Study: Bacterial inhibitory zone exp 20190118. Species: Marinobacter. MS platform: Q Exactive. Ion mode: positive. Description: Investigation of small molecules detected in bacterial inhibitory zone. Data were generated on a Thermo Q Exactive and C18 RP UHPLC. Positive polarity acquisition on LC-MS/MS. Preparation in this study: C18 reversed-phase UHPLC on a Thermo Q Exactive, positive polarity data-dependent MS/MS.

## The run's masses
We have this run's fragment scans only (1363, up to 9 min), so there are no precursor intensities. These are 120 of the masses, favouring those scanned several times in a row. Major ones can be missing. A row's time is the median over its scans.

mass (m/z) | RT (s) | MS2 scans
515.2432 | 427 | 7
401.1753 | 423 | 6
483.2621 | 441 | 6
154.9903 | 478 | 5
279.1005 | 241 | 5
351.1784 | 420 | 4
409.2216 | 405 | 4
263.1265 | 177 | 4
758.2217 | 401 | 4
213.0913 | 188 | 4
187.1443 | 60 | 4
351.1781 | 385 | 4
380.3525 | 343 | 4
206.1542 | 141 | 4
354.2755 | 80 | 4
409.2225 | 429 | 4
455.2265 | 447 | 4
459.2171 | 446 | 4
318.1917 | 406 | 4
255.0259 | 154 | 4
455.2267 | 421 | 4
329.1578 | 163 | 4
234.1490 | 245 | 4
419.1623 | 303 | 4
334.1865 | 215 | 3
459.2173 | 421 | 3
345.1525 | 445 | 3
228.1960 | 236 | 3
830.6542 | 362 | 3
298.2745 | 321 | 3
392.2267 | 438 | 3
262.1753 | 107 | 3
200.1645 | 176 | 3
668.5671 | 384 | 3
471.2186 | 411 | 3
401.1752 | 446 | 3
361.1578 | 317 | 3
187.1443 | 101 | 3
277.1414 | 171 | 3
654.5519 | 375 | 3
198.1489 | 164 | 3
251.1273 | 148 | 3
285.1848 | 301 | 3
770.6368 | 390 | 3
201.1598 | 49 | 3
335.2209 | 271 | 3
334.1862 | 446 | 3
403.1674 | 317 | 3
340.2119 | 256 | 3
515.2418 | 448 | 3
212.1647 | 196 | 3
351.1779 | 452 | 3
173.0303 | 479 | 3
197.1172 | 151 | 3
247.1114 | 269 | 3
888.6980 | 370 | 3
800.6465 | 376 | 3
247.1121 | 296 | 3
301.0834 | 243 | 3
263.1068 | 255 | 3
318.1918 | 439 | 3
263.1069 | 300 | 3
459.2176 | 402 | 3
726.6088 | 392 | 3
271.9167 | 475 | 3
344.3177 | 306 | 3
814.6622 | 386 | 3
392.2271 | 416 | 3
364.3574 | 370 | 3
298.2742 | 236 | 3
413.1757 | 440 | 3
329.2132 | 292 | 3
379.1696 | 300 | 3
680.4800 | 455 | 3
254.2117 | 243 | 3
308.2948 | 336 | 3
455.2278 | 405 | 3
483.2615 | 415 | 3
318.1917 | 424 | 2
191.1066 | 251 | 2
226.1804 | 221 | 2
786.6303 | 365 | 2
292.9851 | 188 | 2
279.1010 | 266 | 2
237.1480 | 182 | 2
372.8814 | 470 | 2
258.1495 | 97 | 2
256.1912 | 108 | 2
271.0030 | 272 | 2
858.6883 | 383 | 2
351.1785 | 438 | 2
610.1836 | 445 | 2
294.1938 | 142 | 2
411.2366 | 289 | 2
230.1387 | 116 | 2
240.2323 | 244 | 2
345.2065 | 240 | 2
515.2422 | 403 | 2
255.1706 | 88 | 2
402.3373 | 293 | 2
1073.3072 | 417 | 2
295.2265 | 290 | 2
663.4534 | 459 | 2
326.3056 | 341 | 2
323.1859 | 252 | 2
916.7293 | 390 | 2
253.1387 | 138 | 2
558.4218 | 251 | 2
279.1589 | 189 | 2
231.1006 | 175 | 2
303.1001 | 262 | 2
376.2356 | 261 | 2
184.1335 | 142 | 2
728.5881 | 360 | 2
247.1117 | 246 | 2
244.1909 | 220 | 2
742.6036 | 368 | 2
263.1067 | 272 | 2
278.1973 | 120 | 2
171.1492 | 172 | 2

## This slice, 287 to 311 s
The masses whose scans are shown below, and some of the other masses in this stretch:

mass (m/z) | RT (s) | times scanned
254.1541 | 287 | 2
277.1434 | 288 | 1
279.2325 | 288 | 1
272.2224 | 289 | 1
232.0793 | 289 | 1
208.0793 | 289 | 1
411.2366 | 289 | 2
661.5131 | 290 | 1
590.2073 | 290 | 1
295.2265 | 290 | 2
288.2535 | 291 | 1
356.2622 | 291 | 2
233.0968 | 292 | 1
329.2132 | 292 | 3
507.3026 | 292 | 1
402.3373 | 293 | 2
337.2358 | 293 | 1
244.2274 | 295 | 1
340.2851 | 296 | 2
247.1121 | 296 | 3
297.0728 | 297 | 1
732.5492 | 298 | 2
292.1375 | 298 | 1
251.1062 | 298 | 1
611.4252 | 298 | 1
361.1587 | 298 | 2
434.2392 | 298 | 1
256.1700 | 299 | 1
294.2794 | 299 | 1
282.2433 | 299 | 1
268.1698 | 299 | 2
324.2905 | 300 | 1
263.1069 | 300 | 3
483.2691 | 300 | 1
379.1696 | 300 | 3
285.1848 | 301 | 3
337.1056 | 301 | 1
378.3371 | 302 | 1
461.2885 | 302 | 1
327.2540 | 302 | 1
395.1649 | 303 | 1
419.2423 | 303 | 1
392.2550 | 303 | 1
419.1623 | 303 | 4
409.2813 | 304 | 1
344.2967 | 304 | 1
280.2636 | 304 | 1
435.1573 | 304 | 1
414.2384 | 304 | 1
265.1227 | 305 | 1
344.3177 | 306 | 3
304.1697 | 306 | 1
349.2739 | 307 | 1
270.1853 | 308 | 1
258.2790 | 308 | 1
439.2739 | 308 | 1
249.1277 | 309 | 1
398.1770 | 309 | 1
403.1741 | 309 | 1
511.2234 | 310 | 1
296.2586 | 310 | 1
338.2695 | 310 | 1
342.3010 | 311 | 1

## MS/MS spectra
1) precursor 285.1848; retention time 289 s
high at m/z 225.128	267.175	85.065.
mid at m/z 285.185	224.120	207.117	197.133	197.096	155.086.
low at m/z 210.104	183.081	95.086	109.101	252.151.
Composition C19H25O2+; not identified further.
Peak assignments:
85.065: C5H9O+
155.086: C12H11+
197.096: C14H13O+ loss of C5H12O
197.133: C15H17+ loss of C4H8O2
207.117: C16H15+
225.128: C16H17O+ loss of C3H8O
267.175: C19H23O+ loss of H2O
285.185: C19H25O2+ precursor

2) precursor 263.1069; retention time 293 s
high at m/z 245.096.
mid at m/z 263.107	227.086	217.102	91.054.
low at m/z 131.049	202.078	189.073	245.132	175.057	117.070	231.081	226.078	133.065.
C18H15O2+; most likely C18H14O2 as [M+H]+. No structure assigned.
Peak assignments:
91.054: C7H7+
131.049: C9H7O+
217.102: C17H13+ loss of CH2O2
227.086: C18H11+ loss of 2 H2O
245.096: C18H13O+ loss of H2O
263.107: C18H15O2+ precursor

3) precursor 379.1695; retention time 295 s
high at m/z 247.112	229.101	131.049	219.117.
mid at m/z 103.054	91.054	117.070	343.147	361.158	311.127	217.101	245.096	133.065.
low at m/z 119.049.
Best ion formula, uncertain: C27H23O2+. Another ion of the same compound would help confirm this.
Peak assignments:
91.054: C7H7+
103.054: C8H7+
117.070: C9H9+
119.049: C8H7O+
131.049: C9H7O+
133.065: C9H9O+
217.101: C17H13+
219.117: C17H15+
229.101: C18H13+
245.096: C18H13O+
247.112: C18H15O+
343.147: C27H19+ loss of 2 H2O
361.158: C27H21O+ loss of H2O

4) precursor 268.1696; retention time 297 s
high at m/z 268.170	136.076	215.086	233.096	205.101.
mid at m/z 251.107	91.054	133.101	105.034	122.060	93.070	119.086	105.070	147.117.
C18H22NO+; most likely C18H21NO as [M+H]+. No structure assigned.
Peak assignments:
91.054: C7H7+
93.070: C7H9+
105.034: C7H5O+
105.070: C8H9+
119.086: C9H11+
122.060: C7H8NO+
133.101: C10H13+
136.076: C8H10NO+
147.117: C11H15+
205.101: C16H13+
268.170: C18H22NO+ precursor

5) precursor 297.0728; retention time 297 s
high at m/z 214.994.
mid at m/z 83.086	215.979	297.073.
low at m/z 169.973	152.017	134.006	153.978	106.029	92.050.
Tentatively N-cyclohexyl-1,3-benzothiazole-2-sulfonamide, O=S(=O)(NC1CCCCC1)c1nc2ccccc2s1 (C13H16N2O2S2, [M+H]+). Likely class: Benzothiazoles.
Ranked candidates for C13H16N2O2S2 [M+H]+:
N-cyclohexyl-1,3-benzothiazole-2-sulfonamide, O=S(=O)(NC1CCCCC1)c1nc2ccccc2s1: 0.58
none of these: 0.42
Peak assignments:
83.086: C6H11+
169.973: C6H4NOS2+
214.994: C7H7N2O2S2+ loss of C6H10
297.073: C13H17N2O2S2+ precursor

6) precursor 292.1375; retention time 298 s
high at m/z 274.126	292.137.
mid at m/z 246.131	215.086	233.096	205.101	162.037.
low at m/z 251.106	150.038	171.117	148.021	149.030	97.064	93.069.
C16H22NO2S+; most likely C16H21NO2S as [M+H]+. No structure assigned.
Ranked candidates for C16H21NO2S [M+H]+:
O=C(O)CCCCCCCCc1nc2ccccc2s1 (in silico): 0.22
none of these: 0.78
Peak assignments:
162.037: C9H8NS+
205.101: C16H13+
246.131: C15H20NS+ loss of CH2O2
274.126: C16H20NOS+ loss of H2O
292.137: C16H22NO2S+ precursor

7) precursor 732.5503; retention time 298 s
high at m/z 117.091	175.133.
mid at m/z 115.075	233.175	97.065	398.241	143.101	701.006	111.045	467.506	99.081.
Likely PPG (12), CC(O)COC(C)COC(C)COC(C)COC(C)COC(C)COC(C)COC(C)COC(C)COC(C)COC(C)COC(C)CO (C36H74O13, [M+NH4]+). Likely class: Organooxygen compounds.
Ranked candidates for C36H74O13 [M+NH4]+:
PPG (12), CC(O)COC(C)COC(C)COC(C)COC(C)COC(C)COC(C)COC(C)COC(C)COC(C)COC(C)COC(C)CO: 0.87
none of these: 0.13
Peak assignments:
97.065: C6H9O+
99.081: C6H11O+
111.045: C6H7O2+
115.075: C6H11O2+
117.091: C6H13O2+
175.133: C9H19O3+
233.175: C12H25O4+

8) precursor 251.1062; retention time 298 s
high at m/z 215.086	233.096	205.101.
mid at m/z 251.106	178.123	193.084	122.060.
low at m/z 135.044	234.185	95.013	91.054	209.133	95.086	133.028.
C17H15O2+; most likely C17H14O2 as [M+H]+. No structure assigned.
Ranked candidates for C17H14O2 [M+H]+:
spiro[1,2-dihydroindene-3,3'-4H-isochromene]-1'-one, O=C1OC2(CCc3ccccc32)Cc2ccccc21: 0.12
3-[(E)-2-phenylethenyl]-3,4-dihydroisochromen-1-one, O=C1OC(C=Cc2ccccc2)Cc2ccccc21: 0.03
O=C1OC2(Cc3ccccc3C2)Cc2ccccc21 (in silico): 0.03
none of these: 0.82
Peak assignments:
135.044: C8H7O2+
205.101: C16H13+ loss of CH2O2
215.086: C17H11+ loss of 2 H2O
233.096: C17H13O+ loss of H2O
251.106: C17H15O2+ precursor

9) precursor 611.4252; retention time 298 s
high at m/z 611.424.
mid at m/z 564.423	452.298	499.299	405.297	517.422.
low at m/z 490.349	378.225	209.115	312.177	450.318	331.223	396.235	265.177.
No confident match or formula.

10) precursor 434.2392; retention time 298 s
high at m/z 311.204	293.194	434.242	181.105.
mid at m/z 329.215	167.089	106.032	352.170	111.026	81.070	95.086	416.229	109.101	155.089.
C21H40NO4S2+; most likely C21H39NO4S2 as [M+H]+. No structure assigned. This scan alone may not settle the call.
Peak assignments:
81.070: C6H9+
95.086: C7H11+
106.032: C3H8NOS+
109.101: C8H13+
111.026: C6H7S+
155.089: C9H15S+
167.089: C10H15S+
181.105: C11H17S+
293.194: C18H29OS+
311.204: C18H31O2S+
329.215: C18H33O3S+
416.229: C21H38NO3S2+ loss of H2O
434.242: C21H40NO4S2+ precursor

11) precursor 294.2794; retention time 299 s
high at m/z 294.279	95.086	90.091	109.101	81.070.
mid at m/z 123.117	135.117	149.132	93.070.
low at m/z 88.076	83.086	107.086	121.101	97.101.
Best ion formula, uncertain: C19H36NO+.
Peak assignments:
81.070: C6H9+
83.086: C6H11+
88.076: C4H10NO+
90.091: C4H12NO+
93.070: C7H9+
95.086: C7H11+
97.101: C7H13+
107.086: C8H11+
109.101: C8H13+
121.101: C9H13+
123.117: C9H15+
135.117: C10H15+
149.132: C11H17+
294.279: C19H36NO+ precursor

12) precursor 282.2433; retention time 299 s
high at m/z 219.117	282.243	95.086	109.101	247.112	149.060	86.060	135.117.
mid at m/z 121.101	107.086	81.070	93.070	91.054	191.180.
Composition C17H32NO2+; not identified further.
Peak assignments:
81.070: C6H9+
86.060: C4H8NO+
91.054: C7H7+
93.070: C7H9+
95.086: C7H11+
107.086: C8H11+
109.101: C8H13+
121.101: C9H13+
135.117: C10H15+
191.180: C14H23+ loss of C3H9NO2
282.243: C17H32NO2+ precursor

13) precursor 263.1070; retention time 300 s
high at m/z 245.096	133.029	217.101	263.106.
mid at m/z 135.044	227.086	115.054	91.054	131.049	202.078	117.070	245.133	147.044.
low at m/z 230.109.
Composition C18H15O2+; not identified further.
Peak assignments:
91.054: C7H7+
115.054: C9H7+
117.070: C9H9+
131.049: C9H7O+
133.029: C8H5O2+
135.044: C8H7O2+
147.044: C9H7O2+
217.101: C17H13+ loss of CH2O2
227.086: C18H11+ loss of 2 H2O
245.096: C18H13O+ loss of H2O
263.106: C18H15O2+ precursor

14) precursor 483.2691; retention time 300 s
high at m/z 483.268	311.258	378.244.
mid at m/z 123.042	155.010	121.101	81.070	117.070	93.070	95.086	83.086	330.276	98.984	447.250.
Small ions: 121.101 C9H13+, 117.070 C9H9+, 95.086 C7H11+, 93.070 C7H9+, 83.086 C6H11+, 81.070 C6H9+.

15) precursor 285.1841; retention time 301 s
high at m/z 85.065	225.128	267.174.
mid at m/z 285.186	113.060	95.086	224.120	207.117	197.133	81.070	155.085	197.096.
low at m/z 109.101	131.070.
Composition C19H25O2+; not identified further.
Peak assignments:
81.070: C6H9+
85.065: C5H9O+
95.086: C7H11+
109.101: C8H13+
113.060: C6H9O2+
155.085: C12H11+
197.096: C14H13O+ loss of C5H12O
197.133: C15H17+ loss of C4H8O2
207.117: C16H15+
225.128: C16H17O+ loss of C3H8O
267.174: C19H23O+ loss of H2O
285.186: C19H25O2+ precursor

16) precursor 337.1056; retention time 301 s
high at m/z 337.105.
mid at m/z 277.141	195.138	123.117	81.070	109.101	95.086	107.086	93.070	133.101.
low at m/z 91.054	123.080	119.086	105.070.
Best ion formula, uncertain: C18H18NaO5+. This spectrum alone may not be enough to confirm it.
Peak assignments:
81.070: C6H9+
91.054: C7H7+
93.070: C7H9+
95.086: C7H11+
105.070: C8H9+
107.086: C8H11+
109.101: C8H13+
119.086: C9H11+
123.080: C8H11O+
133.101: C10H13+
337.105: C18H18NaO5+ precursor

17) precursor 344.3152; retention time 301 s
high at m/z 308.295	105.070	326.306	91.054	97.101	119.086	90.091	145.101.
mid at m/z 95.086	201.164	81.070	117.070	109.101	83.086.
C20H42NO3+; most likely C20H41NO3 as [M+H]+. No structure assigned.
Peak assignments:
81.070: C6H9+
83.086: C6H11+
90.091: C4H12NO+
91.054: C7H7+
95.086: C7H11+
97.101: C7H13+
105.070: C8H9+
109.101: C8H13+
117.070: C9H9+
119.086: C9H11+
145.101: C11H13+
308.295: C20H38NO+ loss of 2 H2O
326.306: C20H40NO2+ loss of H2O

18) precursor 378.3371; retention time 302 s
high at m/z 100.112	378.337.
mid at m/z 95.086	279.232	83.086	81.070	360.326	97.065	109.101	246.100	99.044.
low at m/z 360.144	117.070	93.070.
C24H44NO2+; most likely C24H43NO2 as [M+H]+. No structure assigned.
Peak assignments:
81.070: C6H9+
83.086: C6H11+
95.086: C7H11+
97.065: C6H9O+
99.044: C5H7O2+
100.112: C6H14N+
109.101: C8H13+
117.070: C9H9+
279.232: C18H31O2+ loss of C6H13N
360.326: C24H42NO+ loss of H2O
378.337: C24H44NO2+ precursor

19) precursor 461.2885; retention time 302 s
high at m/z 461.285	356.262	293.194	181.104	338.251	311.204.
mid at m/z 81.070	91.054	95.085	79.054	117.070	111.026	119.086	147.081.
Small ions: 119.086 C9H11+, 117.070 C9H9+, 95.085 C7H11+, 91.054 C7H7+, 81.070 C6H9+, 79.054 C6H7+.

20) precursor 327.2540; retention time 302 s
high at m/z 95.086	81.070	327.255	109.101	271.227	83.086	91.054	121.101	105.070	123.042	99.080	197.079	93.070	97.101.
Composition C19H35O4+; not identified further.
Peak assignments:
81.070: C6H9+
83.086: C6H11+
91.054: C7H7+
93.070: C7H9+
95.086: C7H11+
97.101: C7H13+
99.080: C6H11O+
105.070: C8H9+
109.101: C8H13+
121.101: C9H13+
271.227: C16H31O3+ loss of C3H4O
327.255: C19H35O4+ precursor

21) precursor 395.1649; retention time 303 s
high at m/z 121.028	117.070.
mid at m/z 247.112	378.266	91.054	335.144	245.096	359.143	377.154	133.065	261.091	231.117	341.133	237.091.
Likely calcium adduct ion: CaC15H33NO6S+.

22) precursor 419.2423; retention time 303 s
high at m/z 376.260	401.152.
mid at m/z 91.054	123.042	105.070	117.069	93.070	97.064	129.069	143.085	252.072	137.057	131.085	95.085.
Small ions: 143.085 C11H11+, 131.085 C10H11+, 129.069 C10H9+, 117.069 C9H9+, 105.070 C8H9+, 95.085 C7H11+, 93.070 C7H9+, 91.054 C7H7+.

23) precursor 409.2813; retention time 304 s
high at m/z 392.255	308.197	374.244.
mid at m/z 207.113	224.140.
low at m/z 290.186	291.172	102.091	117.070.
Best ion formula, uncertain: C21H37N4O4+.
Ranked candidates for C21H33N3O4 [M+NH4]+:
CC(C)(C)C(=O)Nc1cc(NC(=O)C(C)(C)C)c(O)c(NC(=O)C(C)(C)C)c1 (in silico): 0.17
none of these: 0.83
Peak assignments:
207.113: C11H15N2O2+
224.140: C11H18N3O2+
308.197: C16H26N3O3+
374.244: C21H32N3O3+ loss of H2O + NH3
392.255: C21H34N3O4+ loss of NH3

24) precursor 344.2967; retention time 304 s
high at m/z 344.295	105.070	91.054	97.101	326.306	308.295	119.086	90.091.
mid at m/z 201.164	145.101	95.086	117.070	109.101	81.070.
Best ion formula, uncertain: C23H38NO+.
Peak assignments:
81.070: C6H9+
90.091: C4H12NO+
91.054: C7H7+
95.086: C7H11+
97.101: C7H13+
105.070: C8H9+
109.101: C8H13+
117.070: C9H9+
119.086: C9H11+
145.101: C11H13+
201.164: C15H21+
344.295: C23H38NO+ precursor

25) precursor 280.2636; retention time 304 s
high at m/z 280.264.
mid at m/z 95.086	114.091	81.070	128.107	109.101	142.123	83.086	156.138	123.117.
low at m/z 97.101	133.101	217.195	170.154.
Composition C18H34NO+; not identified further.
Peak assignments:
81.070: C6H9+
83.086: C6H11+
95.086: C7H11+
97.101: C7H13+
109.101: C8H13+
114.091: C6H12NO+
123.117: C9H15+
128.107: C7H14NO+
133.101: C10H13+
142.123: C8H16NO+
156.138: C9H18NO+
170.154: C10H20NO+
217.195: C16H25+
280.264: C18H34NO+ precursor

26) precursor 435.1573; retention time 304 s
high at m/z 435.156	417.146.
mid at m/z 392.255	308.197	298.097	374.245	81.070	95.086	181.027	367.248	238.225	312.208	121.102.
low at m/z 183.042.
Candidate ion formulas, none certain: C22H28O7P+, score 0.59. The first would be C22H27O7P as [M+H]+. Under C22H28O7P+: peaks explained: 417.146 C22H26O6P+, 183.042 C5H12O5P+, 181.027 C5H10O5P+, 121.102 C9H13+, 95.086 C7H11+, 81.070 C6H9+. Mass differences fit H2O to 417.146.

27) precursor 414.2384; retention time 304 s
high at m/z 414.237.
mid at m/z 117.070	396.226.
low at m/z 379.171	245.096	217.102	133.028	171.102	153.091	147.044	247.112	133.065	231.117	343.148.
Best ion formula, uncertain: C21H33N3NaO4+. Another ion of the same compound would help confirm this.
Peak assignments:
117.070: C9H9+
133.028: C8H5O2+
133.065: C9H9O+
147.044: C9H7O2+
153.091: C9H13O2+
171.102: C9H15O3+
217.102: C17H13+
231.117: C18H15+
247.112: C18H15O+
396.226: C21H31N3NaO3+ loss of H2O
414.237: C21H33N3NaO4+ precursor

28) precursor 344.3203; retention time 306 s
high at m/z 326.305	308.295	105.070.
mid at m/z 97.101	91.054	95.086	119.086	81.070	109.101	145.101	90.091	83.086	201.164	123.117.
Small ions: 123.117 C9H15+, 119.086 C9H11+, 109.101 C8H13+, 105.070 C8H9+, 97.101 C7H13+, 95.086 C7H11+, 91.054 C7H7+, 90.091 C4H12NO+, 83.086 C6H11+, 81.070 C6H9+.

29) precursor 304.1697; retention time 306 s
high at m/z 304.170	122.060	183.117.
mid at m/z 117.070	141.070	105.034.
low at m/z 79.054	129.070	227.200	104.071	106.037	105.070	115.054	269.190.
C21H22NO+; most likely C21H21NO as [M+H]+. No structure assigned.
Peak assignments:
79.054: C6H7+
105.034: C7H5O+
117.070: C9H9+
122.060: C7H8NO+
141.070: C11H9+
183.117: C14H15+
304.170: C21H22NO+ precursor

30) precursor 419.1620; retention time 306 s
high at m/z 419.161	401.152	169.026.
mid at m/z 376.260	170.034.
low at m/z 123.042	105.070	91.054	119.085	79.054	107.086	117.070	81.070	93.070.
Mass differences fit H2O to 401.152. Small ions: 119.085 C9H11+, 117.070 C9H9+, 107.086 C8H11+, 105.070 C8H9+, 93.070 C7H9+, 91.054 C7H7+, 81.070 C6H9+, 79.054 C6H7+.

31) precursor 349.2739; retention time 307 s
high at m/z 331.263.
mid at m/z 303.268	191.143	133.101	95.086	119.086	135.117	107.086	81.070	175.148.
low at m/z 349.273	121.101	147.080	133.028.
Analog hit: FA 18:3 | [M+H-H2O]+ | delta +88.0524 | +C4H8O2. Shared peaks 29, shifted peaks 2. Ion formula C22H37O3+. Treat the relationship as a lead only.
Peak assignments:
81.070: C6H9+
95.086: C7H11+
107.086: C8H11+
119.086: C9H11+
121.101: C9H13+
133.101: C10H13+
135.117: C10H15+
175.148: C13H19+
331.263: C22H35O2+ loss of H2O
349.273: C22H37O3+ precursor

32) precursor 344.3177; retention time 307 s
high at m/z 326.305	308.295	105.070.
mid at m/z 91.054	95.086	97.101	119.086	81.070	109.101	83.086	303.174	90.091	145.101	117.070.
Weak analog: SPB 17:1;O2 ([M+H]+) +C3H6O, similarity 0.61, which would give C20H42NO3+. Candidate ion formulas, none certain: C20H42NO3+, score 0.80. The first would be C20H41NO3 as [M+H]+. Under C20H42NO3+: peaks explained: 326.305 C20H40NO2+, 308.295 C20H38NO+, 145.101 C11H13+, 119.086 C9H11+, 117.070 C9H9+, 109.101 C8H13+, 105.070 C8H9+, 97.101 C7H13+, 95.086 C7H11+, 91.054 C7H7+, 90.091 C4H12NO+, 83.086 C6H11+, 81.070 C6H9+.

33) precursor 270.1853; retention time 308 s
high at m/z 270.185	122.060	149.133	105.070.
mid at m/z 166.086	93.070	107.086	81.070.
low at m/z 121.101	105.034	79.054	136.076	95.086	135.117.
C18H24NO+; most likely C18H23NO as [M+H]+. No structure assigned.
Peak assignments:
79.054: C6H7+
81.070: C6H9+
93.070: C7H9+
105.034: C7H5O+
105.070: C8H9+
107.086: C8H11+
121.101: C9H13+
122.060: C7H8NO+
149.133: C11H17+
270.185: C18H24NO+ precursor

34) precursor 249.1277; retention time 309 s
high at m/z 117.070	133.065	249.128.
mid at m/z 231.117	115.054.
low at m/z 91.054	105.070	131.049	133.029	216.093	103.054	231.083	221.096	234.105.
Composition C18H17O+; not identified further.
Peak assignments:
91.054: C7H7+
115.054: C9H7+
117.070: C9H9+
133.065: C9H9O+
231.117: C18H15+ loss of H2O
249.128: C18H17O+ precursor

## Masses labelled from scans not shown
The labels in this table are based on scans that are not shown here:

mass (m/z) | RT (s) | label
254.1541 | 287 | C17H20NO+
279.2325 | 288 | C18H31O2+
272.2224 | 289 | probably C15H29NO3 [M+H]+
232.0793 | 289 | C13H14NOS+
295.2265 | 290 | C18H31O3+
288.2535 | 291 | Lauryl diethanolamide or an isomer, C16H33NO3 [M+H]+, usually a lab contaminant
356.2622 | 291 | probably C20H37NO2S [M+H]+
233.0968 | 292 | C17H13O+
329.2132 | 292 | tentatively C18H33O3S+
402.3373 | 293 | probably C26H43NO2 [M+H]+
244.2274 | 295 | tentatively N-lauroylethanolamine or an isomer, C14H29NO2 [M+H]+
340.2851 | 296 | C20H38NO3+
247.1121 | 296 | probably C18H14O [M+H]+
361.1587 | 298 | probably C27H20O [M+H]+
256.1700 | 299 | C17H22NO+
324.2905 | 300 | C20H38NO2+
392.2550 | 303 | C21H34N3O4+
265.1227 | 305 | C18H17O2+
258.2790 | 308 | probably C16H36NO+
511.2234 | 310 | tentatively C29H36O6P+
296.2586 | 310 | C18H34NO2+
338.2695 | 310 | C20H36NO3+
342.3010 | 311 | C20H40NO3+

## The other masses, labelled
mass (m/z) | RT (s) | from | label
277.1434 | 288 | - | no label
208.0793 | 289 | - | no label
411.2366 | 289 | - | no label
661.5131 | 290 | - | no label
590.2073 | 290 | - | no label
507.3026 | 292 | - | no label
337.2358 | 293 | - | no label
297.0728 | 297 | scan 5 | tentatively N-cyclohexyl-1,3-benzothiazole-2-sulfonamide, C13H16N2O2S2 [M+H]+, usually a lab contaminant
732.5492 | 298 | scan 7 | likely PPG (12), C36H74O13 [M+NH4]+, usually a lab contaminant
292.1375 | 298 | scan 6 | probably C16H21NO2S [M+H]+
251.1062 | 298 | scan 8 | probably C17H14O2 [M+H]+
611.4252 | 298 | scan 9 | no label
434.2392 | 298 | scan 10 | probably C21H39NO4S2 [M+H]+
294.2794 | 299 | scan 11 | tentatively C19H36NO+
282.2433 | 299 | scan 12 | C17H32NO2+
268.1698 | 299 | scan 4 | probably C18H21NO [M+H]+
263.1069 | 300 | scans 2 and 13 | probably C18H14O2 [M+H]+
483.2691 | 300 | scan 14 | no label
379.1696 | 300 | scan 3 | tentatively C27H23O2+
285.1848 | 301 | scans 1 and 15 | C19H25O2+
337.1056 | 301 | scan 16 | tentatively C18H18NaO5+
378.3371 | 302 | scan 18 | probably C24H43NO2 [M+H]+
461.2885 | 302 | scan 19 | no label
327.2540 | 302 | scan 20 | C19H35O4+
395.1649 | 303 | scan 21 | probably a calcium adduct ion
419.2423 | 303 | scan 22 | no label
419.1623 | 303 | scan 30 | no label
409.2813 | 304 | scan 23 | tentatively C21H37N4O4+
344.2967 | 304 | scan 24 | tentatively C23H38NO+
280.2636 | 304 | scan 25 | C18H34NO+
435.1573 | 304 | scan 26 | no label
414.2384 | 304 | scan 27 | tentatively C21H33N3NaO4+
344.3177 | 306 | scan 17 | probably C20H41NO3 [M+H]+
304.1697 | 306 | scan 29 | probably C21H21NO [M+H]+
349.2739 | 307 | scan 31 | C22H37O3+
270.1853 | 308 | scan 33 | probably C18H23NO [M+H]+
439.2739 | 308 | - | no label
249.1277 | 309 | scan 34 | C18H17O+
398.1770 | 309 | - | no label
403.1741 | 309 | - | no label